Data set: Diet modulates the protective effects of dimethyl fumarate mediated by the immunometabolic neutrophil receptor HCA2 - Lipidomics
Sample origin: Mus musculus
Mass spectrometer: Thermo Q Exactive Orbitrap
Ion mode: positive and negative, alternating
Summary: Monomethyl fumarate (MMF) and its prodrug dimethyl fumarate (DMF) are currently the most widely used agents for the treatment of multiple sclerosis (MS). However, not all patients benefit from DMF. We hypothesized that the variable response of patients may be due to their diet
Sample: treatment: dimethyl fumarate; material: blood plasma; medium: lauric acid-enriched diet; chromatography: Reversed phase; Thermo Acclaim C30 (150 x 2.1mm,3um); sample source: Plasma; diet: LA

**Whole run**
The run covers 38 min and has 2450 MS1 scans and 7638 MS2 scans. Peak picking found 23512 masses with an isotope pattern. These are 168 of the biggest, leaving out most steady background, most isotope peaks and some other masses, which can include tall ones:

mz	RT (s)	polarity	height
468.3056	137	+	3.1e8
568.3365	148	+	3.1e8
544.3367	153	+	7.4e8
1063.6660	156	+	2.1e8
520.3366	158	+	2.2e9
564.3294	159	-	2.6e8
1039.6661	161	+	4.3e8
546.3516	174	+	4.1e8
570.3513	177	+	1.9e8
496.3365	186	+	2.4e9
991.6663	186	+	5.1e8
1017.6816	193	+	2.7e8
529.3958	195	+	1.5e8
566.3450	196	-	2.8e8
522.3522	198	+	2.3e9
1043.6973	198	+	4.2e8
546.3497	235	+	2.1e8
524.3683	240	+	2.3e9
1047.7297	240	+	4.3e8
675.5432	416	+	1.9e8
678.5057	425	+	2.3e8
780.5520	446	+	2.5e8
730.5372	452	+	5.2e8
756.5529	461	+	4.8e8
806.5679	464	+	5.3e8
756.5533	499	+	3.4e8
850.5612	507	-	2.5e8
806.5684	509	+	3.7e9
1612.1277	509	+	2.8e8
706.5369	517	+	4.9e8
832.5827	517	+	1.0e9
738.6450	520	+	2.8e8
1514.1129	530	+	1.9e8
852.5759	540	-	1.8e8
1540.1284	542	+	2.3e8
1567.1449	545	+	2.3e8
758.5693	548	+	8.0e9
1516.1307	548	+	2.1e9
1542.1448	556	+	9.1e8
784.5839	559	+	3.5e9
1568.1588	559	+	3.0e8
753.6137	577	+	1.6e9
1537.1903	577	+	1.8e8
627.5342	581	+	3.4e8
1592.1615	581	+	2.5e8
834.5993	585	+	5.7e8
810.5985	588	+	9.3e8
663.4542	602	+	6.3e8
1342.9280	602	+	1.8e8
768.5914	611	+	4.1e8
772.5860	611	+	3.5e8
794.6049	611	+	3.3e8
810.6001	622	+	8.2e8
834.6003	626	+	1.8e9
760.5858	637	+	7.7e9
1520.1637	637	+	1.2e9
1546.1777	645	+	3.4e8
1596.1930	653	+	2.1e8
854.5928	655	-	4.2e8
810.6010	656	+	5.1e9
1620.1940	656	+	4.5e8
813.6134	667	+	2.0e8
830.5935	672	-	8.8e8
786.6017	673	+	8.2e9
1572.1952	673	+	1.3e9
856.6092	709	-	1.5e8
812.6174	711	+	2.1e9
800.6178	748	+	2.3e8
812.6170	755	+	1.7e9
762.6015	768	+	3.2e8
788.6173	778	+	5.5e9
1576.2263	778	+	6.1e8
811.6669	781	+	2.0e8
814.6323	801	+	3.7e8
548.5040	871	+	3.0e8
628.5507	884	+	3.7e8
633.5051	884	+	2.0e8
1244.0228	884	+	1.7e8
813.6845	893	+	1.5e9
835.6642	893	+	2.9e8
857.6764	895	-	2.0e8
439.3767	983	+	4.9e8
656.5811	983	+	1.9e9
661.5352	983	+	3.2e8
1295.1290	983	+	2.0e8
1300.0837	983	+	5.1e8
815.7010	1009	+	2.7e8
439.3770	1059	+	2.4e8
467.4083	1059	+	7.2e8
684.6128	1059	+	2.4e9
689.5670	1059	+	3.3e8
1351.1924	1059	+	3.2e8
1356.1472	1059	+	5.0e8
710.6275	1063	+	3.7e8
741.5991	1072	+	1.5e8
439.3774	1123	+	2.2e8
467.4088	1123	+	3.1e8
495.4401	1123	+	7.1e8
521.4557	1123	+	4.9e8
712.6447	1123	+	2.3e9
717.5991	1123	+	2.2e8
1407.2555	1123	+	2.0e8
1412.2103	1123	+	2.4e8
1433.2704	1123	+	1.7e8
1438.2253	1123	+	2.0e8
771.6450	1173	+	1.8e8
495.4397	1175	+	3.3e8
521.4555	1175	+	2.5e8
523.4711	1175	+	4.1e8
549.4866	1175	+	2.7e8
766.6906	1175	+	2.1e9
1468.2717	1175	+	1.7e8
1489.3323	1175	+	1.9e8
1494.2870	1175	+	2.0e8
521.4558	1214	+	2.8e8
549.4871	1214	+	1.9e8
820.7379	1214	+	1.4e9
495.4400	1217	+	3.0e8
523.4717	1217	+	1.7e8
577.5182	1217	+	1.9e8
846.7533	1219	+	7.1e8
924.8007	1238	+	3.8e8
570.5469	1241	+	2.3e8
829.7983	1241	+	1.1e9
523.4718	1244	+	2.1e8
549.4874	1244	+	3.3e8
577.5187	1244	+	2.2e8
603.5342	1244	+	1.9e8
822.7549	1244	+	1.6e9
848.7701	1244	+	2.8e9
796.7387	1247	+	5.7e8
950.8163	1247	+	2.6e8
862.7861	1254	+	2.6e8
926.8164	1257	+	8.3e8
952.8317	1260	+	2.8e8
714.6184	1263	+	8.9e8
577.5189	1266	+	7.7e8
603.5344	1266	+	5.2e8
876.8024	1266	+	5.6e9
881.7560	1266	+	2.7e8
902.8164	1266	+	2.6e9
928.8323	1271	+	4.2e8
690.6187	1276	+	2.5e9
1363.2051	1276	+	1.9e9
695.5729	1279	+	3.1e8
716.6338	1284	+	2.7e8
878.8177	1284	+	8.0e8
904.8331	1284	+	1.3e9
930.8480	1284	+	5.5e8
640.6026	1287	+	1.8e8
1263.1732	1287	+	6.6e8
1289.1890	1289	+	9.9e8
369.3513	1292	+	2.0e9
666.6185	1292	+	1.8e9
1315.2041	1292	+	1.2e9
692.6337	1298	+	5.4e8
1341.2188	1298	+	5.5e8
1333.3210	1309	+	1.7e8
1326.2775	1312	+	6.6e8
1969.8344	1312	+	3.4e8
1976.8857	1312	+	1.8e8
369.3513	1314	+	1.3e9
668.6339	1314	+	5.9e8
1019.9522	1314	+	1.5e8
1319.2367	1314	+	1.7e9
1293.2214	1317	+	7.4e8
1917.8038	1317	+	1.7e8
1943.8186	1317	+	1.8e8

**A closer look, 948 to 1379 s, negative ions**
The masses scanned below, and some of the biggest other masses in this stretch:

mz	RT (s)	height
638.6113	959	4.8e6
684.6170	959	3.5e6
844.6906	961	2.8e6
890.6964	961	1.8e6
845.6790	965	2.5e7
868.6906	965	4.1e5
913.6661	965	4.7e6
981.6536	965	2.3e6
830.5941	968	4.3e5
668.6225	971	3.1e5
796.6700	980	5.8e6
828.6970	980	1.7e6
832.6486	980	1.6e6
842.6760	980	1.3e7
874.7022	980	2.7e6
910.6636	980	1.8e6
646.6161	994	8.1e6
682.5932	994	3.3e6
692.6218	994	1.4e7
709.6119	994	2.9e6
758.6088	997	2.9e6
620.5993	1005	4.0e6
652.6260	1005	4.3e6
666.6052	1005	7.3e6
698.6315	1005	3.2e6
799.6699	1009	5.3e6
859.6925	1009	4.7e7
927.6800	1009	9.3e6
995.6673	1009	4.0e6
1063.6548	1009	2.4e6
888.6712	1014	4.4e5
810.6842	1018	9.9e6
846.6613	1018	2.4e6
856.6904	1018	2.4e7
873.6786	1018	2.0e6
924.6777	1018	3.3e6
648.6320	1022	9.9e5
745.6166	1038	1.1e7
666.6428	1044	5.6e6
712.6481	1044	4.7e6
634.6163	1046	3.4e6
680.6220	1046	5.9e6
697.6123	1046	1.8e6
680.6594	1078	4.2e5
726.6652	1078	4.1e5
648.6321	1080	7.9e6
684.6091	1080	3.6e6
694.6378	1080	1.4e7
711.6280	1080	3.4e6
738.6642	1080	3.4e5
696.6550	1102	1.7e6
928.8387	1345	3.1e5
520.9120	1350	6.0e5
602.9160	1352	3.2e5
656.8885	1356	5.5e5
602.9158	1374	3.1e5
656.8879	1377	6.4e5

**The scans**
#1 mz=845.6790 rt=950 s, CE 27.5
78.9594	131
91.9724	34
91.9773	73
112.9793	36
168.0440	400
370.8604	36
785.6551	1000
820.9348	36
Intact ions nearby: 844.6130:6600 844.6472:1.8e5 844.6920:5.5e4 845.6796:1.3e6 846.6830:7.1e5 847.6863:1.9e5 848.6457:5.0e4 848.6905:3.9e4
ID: Fragments are those of a sphingomyelin. Mass fits SM 41:1;O2, C46H93N2O6P, as [M+HCOO]-.
Assigned peaks:
78.9594 O3P-
168.0440 C4H11NO4P-
785.6551 C45H90N2O6P- (loss of C2H4O2)

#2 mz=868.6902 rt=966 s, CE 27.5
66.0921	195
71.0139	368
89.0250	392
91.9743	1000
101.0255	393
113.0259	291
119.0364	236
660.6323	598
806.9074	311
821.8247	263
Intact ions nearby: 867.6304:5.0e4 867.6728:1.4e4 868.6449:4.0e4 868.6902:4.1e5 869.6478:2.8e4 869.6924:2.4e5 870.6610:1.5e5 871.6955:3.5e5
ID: Ion formula probably C50H94NO10-. Confidence 0.79.
Assigned peaks:
71.0139 C3H3O2-
89.0250 C3H5O3-
101.0255 C4H5O3-
113.0259 C5H5O3-
119.0364 C4H7O4-
660.6323 C43H82NO3-

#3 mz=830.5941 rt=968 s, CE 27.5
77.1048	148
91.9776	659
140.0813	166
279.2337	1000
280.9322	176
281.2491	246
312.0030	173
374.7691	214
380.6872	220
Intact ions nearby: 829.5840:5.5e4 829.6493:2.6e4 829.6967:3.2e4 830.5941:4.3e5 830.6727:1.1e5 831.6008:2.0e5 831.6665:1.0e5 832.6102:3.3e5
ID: Likely the lipid PC 36:2 (C44H84NO8P, [M+HCOO]-). Much of the strong signal is not assigned to this ion.

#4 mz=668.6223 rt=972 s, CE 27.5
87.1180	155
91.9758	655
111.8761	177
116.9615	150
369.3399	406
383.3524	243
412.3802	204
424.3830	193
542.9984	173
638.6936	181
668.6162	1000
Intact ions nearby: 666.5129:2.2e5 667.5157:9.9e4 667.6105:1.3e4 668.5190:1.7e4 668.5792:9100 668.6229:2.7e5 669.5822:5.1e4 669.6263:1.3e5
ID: Candidate ion formulas, none certain: C41H82NO5- 0.69. Assuming C41H82NO5-: fragment formulas: 424.3830 C26H50NO3-, 412.3802 C25H50NO3-, 383.3524 C24H47O3-, 369.3399 C23H45O3-, 87.1180 C6H15-.

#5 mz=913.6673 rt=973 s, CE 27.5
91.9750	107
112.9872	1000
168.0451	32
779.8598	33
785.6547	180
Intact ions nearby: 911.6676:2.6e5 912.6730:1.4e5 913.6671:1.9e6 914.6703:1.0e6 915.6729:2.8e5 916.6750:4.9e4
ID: This mass peaks at the same time as that of scan 1, and the two masses fit one molecule, C46H93N2O6P, as [M+HCOO]- there and [M+HCOO+HCOONa]- here. That would make the ion C48H95N2NaO10P-.

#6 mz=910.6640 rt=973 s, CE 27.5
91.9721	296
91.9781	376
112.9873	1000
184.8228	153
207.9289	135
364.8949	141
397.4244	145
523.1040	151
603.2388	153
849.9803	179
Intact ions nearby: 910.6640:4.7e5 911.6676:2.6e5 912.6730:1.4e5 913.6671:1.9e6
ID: Ion formula probably C49H93NNaO12-. Another ion of the same compound would help confirm this. Much of the strong signal is not assigned to this ion.

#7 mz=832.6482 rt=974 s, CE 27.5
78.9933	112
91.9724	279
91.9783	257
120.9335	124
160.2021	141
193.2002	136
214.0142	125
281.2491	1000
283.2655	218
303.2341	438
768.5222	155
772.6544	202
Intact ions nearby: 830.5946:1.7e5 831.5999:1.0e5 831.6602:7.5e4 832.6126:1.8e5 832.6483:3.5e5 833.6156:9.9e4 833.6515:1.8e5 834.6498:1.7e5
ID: Likely the lipid HexCer 41:1;O2 (C47H91NO8, [M+Cl]-). Another ion of the same compound would help confirm this. Confidence 0.88.
Assigned peaks:
281.2491 C18H33O2-
283.2655 C18H35O2-
303.2341 C20H31O2-

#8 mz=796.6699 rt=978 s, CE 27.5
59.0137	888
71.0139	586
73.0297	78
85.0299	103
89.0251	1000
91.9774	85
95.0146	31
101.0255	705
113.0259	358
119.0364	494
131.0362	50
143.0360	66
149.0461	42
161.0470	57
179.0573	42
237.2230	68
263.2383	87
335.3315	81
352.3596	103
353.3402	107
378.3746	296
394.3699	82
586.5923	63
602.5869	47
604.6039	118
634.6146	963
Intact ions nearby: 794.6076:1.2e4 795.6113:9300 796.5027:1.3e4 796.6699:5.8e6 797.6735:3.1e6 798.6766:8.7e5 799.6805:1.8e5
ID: Appears at about the same time as scan 7, and the two masses fit one molecule, C47H91NO8, as [M+Cl]- there and [M-H]- here. [M-H]- of HexCer 41:1;O2, C47H91NO8. Confidence 0.97.
Assigned peaks:
59.0137 C2H3O2-
71.0139 C3H3O2-
73.0297 C3H5O2-
85.0299 C4H5O2-
89.0251 C3H5O3-
101.0255 C4H5O3-
113.0259 C5H5O3-
119.0364 C4H7O4-
131.0362 C5H7O4-
143.0360 C6H7O4-
149.0461 C5H9O5-
161.0470 C6H9O5-
179.0573 C6H11O6-
237.2230 C16H29O-
263.2383 C18H31O-
335.3315 C23H43O-
352.3596 C23H46NO-
378.3746 C25H48NO-
394.3699 C25H48NO2-
586.5923 C40H76NO-
602.5869 C40H76NO2-
604.6039 C40H78NO2-
634.6146 C41H80NO3-

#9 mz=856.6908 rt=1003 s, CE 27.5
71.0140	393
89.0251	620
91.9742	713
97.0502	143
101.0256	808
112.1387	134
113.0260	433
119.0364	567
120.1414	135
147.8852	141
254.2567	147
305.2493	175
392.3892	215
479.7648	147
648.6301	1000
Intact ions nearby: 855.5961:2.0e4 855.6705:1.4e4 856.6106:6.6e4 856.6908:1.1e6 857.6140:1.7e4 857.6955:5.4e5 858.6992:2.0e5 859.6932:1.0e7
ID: Composition C49H94NO10-; not identified further. Another ion of the same compound would help confirm this. Confidence 0.93.
Assigned peaks:
71.0140 C3H3O2-
89.0251 C3H5O3-
101.0256 C4H5O3-
113.0260 C5H5O3-
119.0364 C4H7O4-
305.2493 C20H33O2-
392.3892 C26H50NO-
648.6301 C42H82NO3-

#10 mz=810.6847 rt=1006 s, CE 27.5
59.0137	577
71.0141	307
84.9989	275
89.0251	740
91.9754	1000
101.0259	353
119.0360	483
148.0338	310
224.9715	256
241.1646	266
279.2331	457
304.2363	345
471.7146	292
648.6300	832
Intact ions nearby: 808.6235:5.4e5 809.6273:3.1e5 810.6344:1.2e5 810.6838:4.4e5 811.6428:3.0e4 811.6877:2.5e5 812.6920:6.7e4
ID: Comes out with scan 9, and the two masses fit one molecule, C48H93NO8, as [M+HCOO]- there and [M-H]- here. So this ion is probably C48H92NO8-.
Assigned peaks:
59.0137 C2H3O2-
71.0141 C3H3O2-
89.0251 C3H5O3-
101.0259 C4H5O3-
119.0360 C4H7O4-
279.2331 C18H31O2-
648.6300 C42H82NO3-

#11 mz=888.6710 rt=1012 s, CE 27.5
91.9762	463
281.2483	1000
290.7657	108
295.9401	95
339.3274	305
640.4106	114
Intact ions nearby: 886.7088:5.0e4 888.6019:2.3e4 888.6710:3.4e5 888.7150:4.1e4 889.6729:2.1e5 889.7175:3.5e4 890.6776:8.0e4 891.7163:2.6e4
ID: C49H95NO10P-; most likely C48H94NO8P as [M+HCOO]-. No structure assigned. Confidence 0.95.
Assigned peaks:
281.2483 C18H33O2-
339.3274 C22H43O2-

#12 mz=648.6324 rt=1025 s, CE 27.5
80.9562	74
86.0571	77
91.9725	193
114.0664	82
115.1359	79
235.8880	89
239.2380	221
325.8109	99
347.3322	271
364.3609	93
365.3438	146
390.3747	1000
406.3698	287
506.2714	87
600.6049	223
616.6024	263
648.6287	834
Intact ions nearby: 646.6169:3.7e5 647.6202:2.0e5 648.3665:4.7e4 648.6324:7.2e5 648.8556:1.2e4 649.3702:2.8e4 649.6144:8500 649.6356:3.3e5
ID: Composition C42H82NO3-; not identified further. Confidence 1.00.
Assigned peaks:
239.2380 C16H31O-
347.3322 C24H43O-
364.3609 C24H46NO-
365.3438 C24H45O2-
390.3747 C26H48NO-
406.3698 C26H48NO2-
616.6024 C41H78NO2- (loss of CH4O)
648.6287 precursor

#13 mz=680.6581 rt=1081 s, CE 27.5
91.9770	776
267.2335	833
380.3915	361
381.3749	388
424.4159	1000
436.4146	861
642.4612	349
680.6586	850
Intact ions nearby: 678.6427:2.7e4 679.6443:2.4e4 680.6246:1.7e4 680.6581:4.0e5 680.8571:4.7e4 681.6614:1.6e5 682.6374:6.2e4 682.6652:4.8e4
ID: Tentatively the lipid Cer 43:0;O3 (C43H87NO4, [M-H]-). Confidence 0.57.
Assigned peaks:
267.2335 C17H31O2-
380.3915 C25H50NO-
381.3749 C25H49O2-
424.4159 C27H54NO2-
436.4146 C28H54NO2-
680.6586 precursor

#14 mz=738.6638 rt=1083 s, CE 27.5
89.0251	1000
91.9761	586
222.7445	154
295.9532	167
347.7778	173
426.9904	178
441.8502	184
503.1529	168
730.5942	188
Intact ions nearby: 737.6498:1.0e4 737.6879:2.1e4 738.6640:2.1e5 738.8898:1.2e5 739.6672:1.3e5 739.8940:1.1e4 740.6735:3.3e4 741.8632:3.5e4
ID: Candidate ion formulas, none certain: C45H88NO6- 0.17. Small ions: 89.0251 C3H5O3-.

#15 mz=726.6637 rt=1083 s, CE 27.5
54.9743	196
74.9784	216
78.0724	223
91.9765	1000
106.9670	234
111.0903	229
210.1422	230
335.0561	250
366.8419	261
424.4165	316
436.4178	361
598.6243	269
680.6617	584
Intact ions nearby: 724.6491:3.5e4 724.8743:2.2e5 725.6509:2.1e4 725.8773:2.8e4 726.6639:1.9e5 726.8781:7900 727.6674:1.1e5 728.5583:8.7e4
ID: Comes out with scan 13, and together they fit one molecule, C43H87NO4, as [M-H]- there and [M+HCOO]- here. The ion is then C44H88NO6-.
Assigned peaks:
424.4165 C27H54NO2-
436.4178 C28H54NO2-
680.6617 C43H86NO4- (loss of CH2O2)

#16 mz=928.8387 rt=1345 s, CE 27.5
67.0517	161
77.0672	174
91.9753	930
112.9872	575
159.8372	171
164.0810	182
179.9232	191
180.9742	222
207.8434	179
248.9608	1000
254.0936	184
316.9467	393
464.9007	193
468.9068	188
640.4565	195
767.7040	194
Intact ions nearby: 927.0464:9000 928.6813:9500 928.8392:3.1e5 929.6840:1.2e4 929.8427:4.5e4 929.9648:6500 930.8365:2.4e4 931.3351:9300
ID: Reads as salt cluster ion (C14H14O28Na13-). Confidence 0.69.

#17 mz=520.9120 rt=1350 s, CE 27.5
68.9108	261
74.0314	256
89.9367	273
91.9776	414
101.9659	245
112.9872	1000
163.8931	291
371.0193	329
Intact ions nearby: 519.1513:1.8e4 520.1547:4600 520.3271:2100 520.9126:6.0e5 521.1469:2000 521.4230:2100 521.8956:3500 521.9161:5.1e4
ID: Likely inorganic or metal-containing ion. Confidence 0.65.

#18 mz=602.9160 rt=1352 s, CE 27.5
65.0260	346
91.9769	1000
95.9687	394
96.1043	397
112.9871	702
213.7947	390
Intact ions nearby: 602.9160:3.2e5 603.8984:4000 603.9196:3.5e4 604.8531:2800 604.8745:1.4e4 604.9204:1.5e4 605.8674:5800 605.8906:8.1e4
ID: Likely inorganic or metal-containing ion. Confidence 0.65.

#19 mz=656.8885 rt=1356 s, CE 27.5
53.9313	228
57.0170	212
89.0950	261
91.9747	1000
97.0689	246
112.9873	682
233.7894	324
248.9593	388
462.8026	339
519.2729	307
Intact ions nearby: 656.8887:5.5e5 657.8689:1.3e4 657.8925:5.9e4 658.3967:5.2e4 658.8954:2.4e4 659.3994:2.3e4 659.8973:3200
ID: Likely inorganic or metal-containing ion. Confidence 0.65.

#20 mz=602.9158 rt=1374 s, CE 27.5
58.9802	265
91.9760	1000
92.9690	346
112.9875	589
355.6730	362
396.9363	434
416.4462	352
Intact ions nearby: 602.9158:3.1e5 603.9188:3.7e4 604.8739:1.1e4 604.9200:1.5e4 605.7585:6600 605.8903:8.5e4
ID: Likely inorganic or metal-containing ion. Confidence 0.65.

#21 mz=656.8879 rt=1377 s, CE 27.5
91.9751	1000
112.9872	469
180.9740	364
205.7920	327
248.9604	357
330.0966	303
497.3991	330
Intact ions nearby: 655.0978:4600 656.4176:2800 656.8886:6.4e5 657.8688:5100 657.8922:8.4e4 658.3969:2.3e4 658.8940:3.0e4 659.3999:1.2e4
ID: Likely inorganic or metal-containing ion. Confidence 0.80.

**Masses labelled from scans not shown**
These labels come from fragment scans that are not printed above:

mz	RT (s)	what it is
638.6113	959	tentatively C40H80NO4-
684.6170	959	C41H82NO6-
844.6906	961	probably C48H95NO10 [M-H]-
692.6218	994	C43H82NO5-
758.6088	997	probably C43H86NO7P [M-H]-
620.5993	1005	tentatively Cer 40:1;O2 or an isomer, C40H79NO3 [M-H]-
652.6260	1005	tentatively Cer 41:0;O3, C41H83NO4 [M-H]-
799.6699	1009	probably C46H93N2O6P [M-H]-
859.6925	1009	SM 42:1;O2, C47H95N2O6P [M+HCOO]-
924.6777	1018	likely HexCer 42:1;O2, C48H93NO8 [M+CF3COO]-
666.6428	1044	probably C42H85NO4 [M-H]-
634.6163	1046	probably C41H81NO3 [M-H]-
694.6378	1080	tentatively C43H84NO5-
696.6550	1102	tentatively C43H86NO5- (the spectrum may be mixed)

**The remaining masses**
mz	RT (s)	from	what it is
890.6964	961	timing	probably [M+HCOO]- of the molecule that gives 844.6906 (C48H95NO10)
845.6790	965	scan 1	SM 41:1;O2, C46H93N2O6P [M+HCOO]-
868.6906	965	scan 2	tentatively C50H94NO10-
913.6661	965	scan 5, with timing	probably [M+HCOO+HCOONa]- of the molecule that gives 845.6790 (SM 41:1;O2)
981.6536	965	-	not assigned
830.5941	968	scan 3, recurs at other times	likely PC 36:2, C44H84NO8P [M+HCOO]- (the spectrum may be mixed) (perhaps background, or a peak's tail)
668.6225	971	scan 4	not assigned
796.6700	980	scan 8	HexCer 41:1;O2, C47H91NO8 [M-H]-
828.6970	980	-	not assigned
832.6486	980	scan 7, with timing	probably [M+Cl]- of the molecule that gives 796.6700 (HexCer 41:1;O2)
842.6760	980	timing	probably [M+HCOO]- of the molecule that gives 796.6700 (HexCer 41:1;O2)
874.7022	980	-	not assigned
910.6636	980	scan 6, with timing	tentatively C49H93NNaO12- (the spectrum may be mixed), though it may just be [M+CF3COO]- of the molecule that gives 796.6700 (HexCer 41:1;O2)
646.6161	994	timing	probably [M-H]- of the molecule that gives 692.6218 (C42H81NO3)
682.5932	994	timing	probably [M+Cl]- of the molecule that gives 692.6218 (C42H81NO3)
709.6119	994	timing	probably [M+NO3]- of the molecule that gives 692.6218 (C42H81NO3)
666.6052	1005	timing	probably [M+HCOO]- of the molecule that gives 620.5993 (tentatively Cer 40:1;O2 or an isomer)
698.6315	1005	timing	probably [M+HCOO]- of the molecule that gives 652.6260 (tentatively Cer 41:0;O3)
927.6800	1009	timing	probably [M+HCOO+HCOONa]- of the molecule that gives 859.6925 (SM 42:1;O2)
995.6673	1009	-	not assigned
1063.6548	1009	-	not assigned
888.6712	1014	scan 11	probably C48H94NO8P [M+HCOO]-
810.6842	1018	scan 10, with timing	probably [M-H]- of the molecule that gives 924.6777 (likely HexCer 42:1;O2)
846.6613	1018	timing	probably [M+Cl]- of the molecule that gives 924.6777 (likely HexCer 42:1;O2)
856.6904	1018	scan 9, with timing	probably [M+HCOO]- of the molecule that gives 924.6777 (likely HexCer 42:1;O2)
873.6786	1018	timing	probably [M+NO3]- of the molecule that gives 924.6777 (likely HexCer 42:1;O2)
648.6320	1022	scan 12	C42H82NO3-
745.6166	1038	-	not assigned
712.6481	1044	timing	probably [M+HCOO]- of the molecule that gives 666.6428 (C42H85NO4)
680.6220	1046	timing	probably [M+HCOO]- of the molecule that gives 634.6163 (C41H81NO3)
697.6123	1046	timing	probably [M+NO3]- of the molecule that gives 634.6163 (C41H81NO3)
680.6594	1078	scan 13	tentatively Cer 43:0;O3, C43H87NO4 [M-H]-
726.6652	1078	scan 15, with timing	probably [M+HCOO]- of the molecule that gives 680.6594 (tentatively Cer 43:0;O3)
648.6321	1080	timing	probably [M-H]- of the molecule that gives 694.6378 (tentatively C42H83NO3)
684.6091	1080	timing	probably [M+Cl]- of the molecule that gives 694.6378 (tentatively C42H83NO3)
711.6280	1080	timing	probably [M+NO3]- of the molecule that gives 694.6378 (tentatively C42H83NO3)
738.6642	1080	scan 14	not assigned
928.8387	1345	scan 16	probably a salt cluster ion
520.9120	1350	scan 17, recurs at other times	probably an inorganic or metal-containing ion (perhaps background, or a peak's tail)
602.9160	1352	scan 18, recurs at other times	probably an inorganic or metal-containing ion (perhaps background, or a peak's tail)
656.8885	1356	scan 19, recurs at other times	probably an inorganic or metal-containing ion (perhaps background, or a peak's tail)
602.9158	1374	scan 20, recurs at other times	probably an inorganic or metal-containing ion (perhaps background, or a peak's tail)
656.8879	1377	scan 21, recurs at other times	probably an inorganic or metal-containing ion (perhaps background, or a peak's tail)

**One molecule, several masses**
- At 961 s, 2 masses probably come from one molecule, C48H95NO10: 844.6906 [M-H]- and 890.6964 [M+HCOO]-.
- At 965 s, 2 masses probably come from one molecule, SM 41:1;O2 (C46H93N2O6P): 845.6790 [M+HCOO]- and 913.6661 [M+HCOO+HCOONa]-.
- At 980 s, 3 masses probably come from one molecule, HexCer 41:1;O2 (C47H91NO8): 796.6700 [M-H]-, 842.6760 [M+HCOO]- and 832.6486 [M+Cl]-.
- At 994 s, 4 masses probably come from one molecule, C42H81NO3: 692.6218 [M+HCOO]-, 646.6161 [M-H]-, 682.5932 [M+Cl]- and 709.6119 [M+NO3]-.
- At 1005 s, 2 masses probably come from one molecule, tentatively Cer 41:0;O3 (C41H83NO4): 652.6260 [M-H]- and 698.6315 [M+HCOO]-.
- At 1005 s, 2 masses probably come from one molecule, tentatively Cer 40:1;O2 or an isomer (C40H79NO3): 620.5993 [M-H]- and 666.6052 [M+HCOO]-.
- At 1009 s, 2 masses probably come from one molecule, SM 42:1;O2 (C47H95N2O6P): 859.6925 [M+HCOO]- and 927.6800 [M+HCOO+HCOONa]-.
- At 1018 s, 5 masses probably come from one molecule, likely HexCer 42:1;O2 (C48H93NO8): 924.6777 [M+CF3COO]-, 810.6842 [M-H]-, 856.6904 [M+HCOO]-, 846.6613 [M+Cl]- and 873.6786 [M+NO3]-.
- At 1044 s, 2 masses probably come from one molecule, C42H85NO4: 666.6428 [M-H]- and 712.6481 [M+HCOO]-.
- At 1046 s, 3 masses probably come from one molecule, C41H81NO3: 634.6163 [M-H]-, 680.6220 [M+HCOO]- and 697.6123 [M+NO3]-.
- At 1078 s, 2 masses probably come from one molecule, tentatively Cer 43:0;O3 (C43H87NO4): 680.6594 [M-H]- and 726.6652 [M+HCOO]-.
- At 1080 s, 4 masses probably come from one molecule, C42H83NO3: 694.6378 [M+HCOO]-, 648.6321 [M-H]-, 684.6091 [M+Cl]- and 711.6280 [M+NO3]-.